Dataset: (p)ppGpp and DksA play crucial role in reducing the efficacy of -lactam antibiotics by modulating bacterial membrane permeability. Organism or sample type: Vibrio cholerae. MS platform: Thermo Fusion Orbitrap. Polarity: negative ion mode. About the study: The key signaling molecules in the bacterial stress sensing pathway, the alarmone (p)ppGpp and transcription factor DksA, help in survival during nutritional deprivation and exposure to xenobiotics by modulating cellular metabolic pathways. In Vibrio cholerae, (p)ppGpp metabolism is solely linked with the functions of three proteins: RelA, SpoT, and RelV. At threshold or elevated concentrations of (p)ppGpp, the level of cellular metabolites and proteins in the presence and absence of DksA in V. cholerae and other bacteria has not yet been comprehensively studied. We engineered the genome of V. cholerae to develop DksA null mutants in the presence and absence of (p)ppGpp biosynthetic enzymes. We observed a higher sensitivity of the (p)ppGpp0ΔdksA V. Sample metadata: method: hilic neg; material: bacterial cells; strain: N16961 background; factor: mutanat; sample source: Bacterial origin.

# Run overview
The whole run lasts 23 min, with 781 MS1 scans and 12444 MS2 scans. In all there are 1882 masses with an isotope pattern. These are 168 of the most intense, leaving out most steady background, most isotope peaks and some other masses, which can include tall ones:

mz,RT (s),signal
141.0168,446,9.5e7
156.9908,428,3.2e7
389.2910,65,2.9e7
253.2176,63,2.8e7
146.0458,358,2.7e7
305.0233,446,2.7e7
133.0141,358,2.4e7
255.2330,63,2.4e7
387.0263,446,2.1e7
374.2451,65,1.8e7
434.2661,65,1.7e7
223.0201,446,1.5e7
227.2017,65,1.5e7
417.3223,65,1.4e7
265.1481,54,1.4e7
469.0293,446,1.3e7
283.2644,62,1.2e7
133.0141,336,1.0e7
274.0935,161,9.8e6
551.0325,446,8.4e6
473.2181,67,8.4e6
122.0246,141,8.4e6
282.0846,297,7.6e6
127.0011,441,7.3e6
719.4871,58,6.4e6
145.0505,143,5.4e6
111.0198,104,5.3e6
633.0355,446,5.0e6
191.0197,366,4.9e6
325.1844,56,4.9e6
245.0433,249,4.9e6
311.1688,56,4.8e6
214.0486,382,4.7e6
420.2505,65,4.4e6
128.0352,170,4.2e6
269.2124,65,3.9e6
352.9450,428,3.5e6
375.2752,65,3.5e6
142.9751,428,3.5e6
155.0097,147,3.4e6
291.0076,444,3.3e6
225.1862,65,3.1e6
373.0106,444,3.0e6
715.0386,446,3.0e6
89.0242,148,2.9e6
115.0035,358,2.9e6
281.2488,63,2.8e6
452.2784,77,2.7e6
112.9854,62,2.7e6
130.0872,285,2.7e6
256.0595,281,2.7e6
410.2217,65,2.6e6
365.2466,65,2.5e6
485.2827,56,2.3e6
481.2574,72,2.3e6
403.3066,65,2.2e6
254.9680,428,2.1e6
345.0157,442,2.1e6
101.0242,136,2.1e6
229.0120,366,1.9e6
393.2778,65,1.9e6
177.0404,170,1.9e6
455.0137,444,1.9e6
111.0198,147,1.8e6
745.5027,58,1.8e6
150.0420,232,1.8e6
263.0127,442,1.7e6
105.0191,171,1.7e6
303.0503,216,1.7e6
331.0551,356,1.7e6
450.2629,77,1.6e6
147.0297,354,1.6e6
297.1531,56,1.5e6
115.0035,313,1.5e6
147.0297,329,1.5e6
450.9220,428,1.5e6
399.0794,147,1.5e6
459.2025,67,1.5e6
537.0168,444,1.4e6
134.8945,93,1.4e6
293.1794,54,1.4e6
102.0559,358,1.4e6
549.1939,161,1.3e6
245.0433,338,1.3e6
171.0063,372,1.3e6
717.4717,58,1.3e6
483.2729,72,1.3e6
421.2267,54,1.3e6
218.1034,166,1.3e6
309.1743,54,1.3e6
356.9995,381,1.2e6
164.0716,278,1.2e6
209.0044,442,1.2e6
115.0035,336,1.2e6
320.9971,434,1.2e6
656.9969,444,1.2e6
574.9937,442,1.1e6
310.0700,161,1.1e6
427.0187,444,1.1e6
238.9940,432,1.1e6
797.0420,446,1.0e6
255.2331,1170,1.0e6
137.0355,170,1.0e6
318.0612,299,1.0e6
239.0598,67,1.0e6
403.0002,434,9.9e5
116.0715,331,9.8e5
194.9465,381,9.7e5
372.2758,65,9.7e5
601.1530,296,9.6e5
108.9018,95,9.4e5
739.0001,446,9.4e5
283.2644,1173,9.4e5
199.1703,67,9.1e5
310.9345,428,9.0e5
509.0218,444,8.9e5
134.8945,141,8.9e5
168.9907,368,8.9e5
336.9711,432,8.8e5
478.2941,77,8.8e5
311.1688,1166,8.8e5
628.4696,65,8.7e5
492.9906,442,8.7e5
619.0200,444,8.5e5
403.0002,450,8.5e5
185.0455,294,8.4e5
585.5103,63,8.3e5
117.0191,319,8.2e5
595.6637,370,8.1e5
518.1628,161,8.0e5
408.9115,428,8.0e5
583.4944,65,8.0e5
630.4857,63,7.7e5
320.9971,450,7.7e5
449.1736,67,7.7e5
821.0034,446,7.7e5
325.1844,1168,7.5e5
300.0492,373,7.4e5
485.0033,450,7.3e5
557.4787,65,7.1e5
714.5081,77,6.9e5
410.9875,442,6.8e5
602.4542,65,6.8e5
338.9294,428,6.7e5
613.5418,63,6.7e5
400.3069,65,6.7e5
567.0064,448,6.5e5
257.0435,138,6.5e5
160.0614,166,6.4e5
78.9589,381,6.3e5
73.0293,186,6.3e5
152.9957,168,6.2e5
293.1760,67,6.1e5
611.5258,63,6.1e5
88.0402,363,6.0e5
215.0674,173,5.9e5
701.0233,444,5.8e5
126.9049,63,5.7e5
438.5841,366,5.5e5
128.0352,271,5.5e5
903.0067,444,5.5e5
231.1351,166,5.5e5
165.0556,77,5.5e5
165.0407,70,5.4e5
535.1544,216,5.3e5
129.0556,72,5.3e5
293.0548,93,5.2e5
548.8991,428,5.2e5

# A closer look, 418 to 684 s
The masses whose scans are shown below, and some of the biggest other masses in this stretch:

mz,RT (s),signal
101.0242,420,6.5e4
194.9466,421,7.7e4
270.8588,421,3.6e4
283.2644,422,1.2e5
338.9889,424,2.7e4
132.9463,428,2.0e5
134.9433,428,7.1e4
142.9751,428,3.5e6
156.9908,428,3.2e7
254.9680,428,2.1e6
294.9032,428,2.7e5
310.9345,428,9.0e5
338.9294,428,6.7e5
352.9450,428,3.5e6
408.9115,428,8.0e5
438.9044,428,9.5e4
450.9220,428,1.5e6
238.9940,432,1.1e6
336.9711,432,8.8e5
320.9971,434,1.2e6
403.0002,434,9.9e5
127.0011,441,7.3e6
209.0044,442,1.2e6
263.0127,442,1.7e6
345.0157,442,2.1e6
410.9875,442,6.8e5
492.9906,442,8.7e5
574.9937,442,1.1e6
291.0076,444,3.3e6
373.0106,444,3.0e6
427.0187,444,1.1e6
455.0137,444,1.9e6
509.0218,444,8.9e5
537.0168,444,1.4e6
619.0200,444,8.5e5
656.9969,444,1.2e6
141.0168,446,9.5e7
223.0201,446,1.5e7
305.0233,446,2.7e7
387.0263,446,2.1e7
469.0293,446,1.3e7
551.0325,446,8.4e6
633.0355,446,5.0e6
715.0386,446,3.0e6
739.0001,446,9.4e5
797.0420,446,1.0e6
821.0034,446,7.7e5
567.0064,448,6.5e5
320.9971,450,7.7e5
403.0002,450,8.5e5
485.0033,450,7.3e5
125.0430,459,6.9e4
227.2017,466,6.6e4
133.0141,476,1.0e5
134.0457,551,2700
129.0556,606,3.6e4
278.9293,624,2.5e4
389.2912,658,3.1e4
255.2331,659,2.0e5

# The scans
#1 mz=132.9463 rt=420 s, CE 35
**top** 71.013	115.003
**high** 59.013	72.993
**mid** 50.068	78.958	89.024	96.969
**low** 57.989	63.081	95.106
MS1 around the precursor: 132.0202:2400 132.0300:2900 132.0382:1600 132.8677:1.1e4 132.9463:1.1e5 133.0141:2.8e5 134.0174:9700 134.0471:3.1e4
Formula: undetermined. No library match. The spectrum may be mixed.

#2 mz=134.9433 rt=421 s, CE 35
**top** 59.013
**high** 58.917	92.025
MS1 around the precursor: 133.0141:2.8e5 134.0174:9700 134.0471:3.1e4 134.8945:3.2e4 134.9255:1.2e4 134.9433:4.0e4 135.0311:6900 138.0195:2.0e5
Likely inorganic or metal-containing ion. This scan alone may not settle the call. The spectrum may be mixed.

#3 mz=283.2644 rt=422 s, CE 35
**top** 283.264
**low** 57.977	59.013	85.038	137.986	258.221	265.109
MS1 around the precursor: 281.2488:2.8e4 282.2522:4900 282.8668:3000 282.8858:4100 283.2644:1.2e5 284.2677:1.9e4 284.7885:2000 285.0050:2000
Best ion formula, uncertain: C18H35O2-.

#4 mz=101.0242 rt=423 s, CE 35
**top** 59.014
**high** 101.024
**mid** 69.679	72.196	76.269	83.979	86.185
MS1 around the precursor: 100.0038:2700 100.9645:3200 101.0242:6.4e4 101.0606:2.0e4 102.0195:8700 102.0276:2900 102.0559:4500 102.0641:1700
Losses from the precursor: C2H2O to 59.014. Ion formula C4H5O3-; adduct and structure open. This scan alone may not settle the call.

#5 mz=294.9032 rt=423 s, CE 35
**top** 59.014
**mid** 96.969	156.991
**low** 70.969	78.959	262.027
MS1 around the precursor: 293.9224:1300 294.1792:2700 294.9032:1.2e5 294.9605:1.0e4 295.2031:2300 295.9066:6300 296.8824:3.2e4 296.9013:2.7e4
Likely salt cluster ion: C4H6O8ClK2-.

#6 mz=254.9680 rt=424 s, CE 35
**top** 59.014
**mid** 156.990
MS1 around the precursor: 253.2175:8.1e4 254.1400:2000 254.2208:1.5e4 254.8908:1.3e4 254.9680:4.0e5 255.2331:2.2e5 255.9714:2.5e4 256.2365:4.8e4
Likely salt cluster ion: C6H9O6K2-.

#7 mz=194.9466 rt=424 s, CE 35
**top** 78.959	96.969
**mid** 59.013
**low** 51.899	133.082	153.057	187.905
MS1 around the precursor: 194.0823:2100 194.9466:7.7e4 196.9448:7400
Losses from the precursor: H3PO4 to 96.969. Likely salt cluster ion: C2H5O6PK-.

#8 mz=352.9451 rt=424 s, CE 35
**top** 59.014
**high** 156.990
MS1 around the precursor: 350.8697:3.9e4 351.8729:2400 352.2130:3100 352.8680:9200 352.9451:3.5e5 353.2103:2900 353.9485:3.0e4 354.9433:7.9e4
Likely salt cluster ion: C6H12O10PK2-.

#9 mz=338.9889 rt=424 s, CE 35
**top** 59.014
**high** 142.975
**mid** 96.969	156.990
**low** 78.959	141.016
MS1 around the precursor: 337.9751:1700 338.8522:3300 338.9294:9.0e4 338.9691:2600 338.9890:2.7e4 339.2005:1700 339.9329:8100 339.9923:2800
C6H13O12P2-; most likely C6H14O12P2 as [M-H]-. No structure assigned. Likely class: Organooxygen compounds. This scan alone may not settle the call. The spectrum may be mixed.
Structure candidates for C6H14O12P2 [M-H]-, most likely first:
- 1,6-di-O-phosphono-fructose, O=C(COP(=O)(O)O)C(O)C(O)C(O)COP(=O)(O)O 21%
- Fosfructose, O=P(O)(O)OCC1OC(O)(COP(=O)(O)O)C(O)C1O 10%
- Glucose-1,6-diphosphate, O=P(O)(O)OCC1OC(OP(=O)(O)O)C(O)C(O)C1O 8%
- Fructose 2,6-bisphosphate, O=P(O)(O)OCC1OC(CO)(OP(=O)(O)O)C(O)C1O 5%
- none of these 56%

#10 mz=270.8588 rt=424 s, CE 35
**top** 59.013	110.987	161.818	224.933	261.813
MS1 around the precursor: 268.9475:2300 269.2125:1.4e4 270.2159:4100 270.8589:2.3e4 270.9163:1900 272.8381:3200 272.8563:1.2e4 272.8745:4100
Likely inorganic or metal-containing ion.

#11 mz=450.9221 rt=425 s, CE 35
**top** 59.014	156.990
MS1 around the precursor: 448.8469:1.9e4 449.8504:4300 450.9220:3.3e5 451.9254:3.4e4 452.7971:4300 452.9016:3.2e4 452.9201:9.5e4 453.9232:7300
Likely inorganic or metal-containing ion. This scan alone may not settle the call.

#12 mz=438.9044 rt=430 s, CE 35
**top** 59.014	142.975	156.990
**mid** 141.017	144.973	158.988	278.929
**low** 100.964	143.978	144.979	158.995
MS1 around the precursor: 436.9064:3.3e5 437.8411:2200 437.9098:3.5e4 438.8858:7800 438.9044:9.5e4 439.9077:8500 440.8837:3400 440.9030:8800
Tentative formulas, best first: C8H9BrClN2O12- 0.61. The first would be C8H9BrN2O12 as [M+Cl]-. Assuming C8H9BrClN2O12-: fragment formulas: 156.990 C3H6ClO5-, 142.975 C2H4ClO5-, 59.014 C2H3O2-. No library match.

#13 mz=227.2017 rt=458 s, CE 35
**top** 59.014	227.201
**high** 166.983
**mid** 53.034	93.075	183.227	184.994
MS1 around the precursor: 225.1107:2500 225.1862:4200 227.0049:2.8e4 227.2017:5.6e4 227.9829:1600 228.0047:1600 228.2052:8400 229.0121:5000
C14H27O2-; most likely C14H28O2 as [M-H]-. No structure assigned. Likely class: Fatty Acyls.
Structure candidates for C14H28O2 [M-H]-, most likely first:
- Dodecyl acetate, CCCCCCCCCCCCOC(C)=O 11%
- Myristic acid, CCCCCCCCCCCCCC(=O)O 10%
- none of these 79%

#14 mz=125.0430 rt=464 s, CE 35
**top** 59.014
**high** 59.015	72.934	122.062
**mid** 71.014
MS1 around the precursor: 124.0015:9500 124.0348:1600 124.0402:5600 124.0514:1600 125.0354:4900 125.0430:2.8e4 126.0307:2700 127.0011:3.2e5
Formula: undetermined. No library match.

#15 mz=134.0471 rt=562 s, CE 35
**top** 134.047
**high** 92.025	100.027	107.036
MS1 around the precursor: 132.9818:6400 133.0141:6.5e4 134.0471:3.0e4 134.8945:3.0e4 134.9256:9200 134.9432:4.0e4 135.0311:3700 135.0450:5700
Assigned product ions: 107.036 C4H3N4-, 92.025 C4H2N3-. Ion formula C5H4N5-; adduct and structure open.

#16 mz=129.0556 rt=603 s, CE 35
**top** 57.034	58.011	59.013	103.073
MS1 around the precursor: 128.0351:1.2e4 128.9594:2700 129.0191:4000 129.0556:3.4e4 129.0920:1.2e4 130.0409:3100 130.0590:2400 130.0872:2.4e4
Assigned product ions: 59.013 C2H3O2-, 57.034 C3H5O-. Ion formula C6H9O3-; adduct and structure open.

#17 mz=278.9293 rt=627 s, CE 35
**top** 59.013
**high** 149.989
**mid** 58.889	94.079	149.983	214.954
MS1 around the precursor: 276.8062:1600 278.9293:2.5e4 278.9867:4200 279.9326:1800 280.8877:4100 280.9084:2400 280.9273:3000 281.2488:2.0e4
Likely salt cluster ion: C4H6O8ClNaK-.

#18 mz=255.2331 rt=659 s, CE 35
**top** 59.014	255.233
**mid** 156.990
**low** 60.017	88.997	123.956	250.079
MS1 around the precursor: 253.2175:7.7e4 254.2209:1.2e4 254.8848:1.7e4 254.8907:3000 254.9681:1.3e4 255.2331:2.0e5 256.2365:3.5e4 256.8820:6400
C16H31O2-; most likely C16H32O2 as [M-H]-. No structure assigned. Likely class: Fatty Acyls.

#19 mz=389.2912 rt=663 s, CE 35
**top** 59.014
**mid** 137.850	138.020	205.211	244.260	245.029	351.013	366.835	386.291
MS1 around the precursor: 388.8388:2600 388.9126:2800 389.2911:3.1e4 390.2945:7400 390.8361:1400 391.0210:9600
Best ion formula, uncertain: C21H41O6-.

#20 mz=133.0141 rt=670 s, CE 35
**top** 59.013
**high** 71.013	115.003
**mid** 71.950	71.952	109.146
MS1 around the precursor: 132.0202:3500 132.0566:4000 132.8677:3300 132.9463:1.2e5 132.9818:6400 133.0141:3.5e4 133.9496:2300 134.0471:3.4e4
Peaks explained: 71.013 C3H3O2-, 59.013 C2H3O2-. Ion formula C4H5O5-; adduct and structure open.

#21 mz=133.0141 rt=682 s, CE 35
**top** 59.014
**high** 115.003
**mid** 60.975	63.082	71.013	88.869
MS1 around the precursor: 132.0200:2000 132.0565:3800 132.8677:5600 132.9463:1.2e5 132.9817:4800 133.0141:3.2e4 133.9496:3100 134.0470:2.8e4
Fragment formulas: 115.003 C4H3O4-, 71.013 C3H3O2-, 59.014 C2H3O2-. Ion formula C4H5O5-; adduct and structure open.

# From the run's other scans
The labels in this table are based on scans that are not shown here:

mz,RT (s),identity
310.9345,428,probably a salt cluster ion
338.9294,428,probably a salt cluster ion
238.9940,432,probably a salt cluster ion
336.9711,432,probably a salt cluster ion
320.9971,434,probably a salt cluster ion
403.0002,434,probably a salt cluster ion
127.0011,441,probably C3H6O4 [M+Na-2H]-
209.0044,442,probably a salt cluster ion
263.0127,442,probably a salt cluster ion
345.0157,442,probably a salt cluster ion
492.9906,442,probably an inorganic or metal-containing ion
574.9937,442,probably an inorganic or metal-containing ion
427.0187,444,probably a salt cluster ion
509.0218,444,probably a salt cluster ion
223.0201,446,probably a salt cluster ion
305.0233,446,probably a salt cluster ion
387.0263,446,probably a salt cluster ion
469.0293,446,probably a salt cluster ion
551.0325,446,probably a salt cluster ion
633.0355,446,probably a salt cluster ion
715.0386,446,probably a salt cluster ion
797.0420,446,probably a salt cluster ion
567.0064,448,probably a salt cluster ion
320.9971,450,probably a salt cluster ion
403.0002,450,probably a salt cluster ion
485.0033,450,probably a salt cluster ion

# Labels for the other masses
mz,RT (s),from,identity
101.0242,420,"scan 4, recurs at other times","probably C4H5O3- (perhaps background, or a peak's tail)"
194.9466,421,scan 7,probably a salt cluster ion
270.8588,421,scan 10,probably an inorganic or metal-containing ion
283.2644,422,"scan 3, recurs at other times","tentatively C18H35O2- (perhaps background, or a peak's tail)"
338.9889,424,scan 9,probably C6H14O12P2 [M-H]- (the spectrum may be mixed)
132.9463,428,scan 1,unknown
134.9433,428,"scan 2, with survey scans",probably an isotope peak of 132.9463
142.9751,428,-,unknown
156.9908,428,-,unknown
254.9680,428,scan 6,probably a salt cluster ion
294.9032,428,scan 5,probably a salt cluster ion
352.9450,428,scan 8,probably a salt cluster ion
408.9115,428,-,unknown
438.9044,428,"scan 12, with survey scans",probably an isotope peak of 436.9064
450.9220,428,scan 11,probably an inorganic or metal-containing ion
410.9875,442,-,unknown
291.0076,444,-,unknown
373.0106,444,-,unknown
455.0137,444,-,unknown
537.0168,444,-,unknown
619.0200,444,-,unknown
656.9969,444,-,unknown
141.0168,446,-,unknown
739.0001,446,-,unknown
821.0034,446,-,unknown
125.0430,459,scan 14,unknown
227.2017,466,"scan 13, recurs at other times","probably C14H28O2 [M-H]- (perhaps background, or a peak's tail)"
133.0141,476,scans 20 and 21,C4H5O5-
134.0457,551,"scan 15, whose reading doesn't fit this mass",unknown
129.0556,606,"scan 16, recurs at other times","C6H9O3- (perhaps background, or a peak's tail)"
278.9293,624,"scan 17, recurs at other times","probably a salt cluster ion (perhaps background, or a peak's tail)"
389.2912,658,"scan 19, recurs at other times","tentatively C21H41O6- (perhaps background, or a peak's tail)"
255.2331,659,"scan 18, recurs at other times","probably C16H32O2 [M-H]- (perhaps background, or a peak's tail)"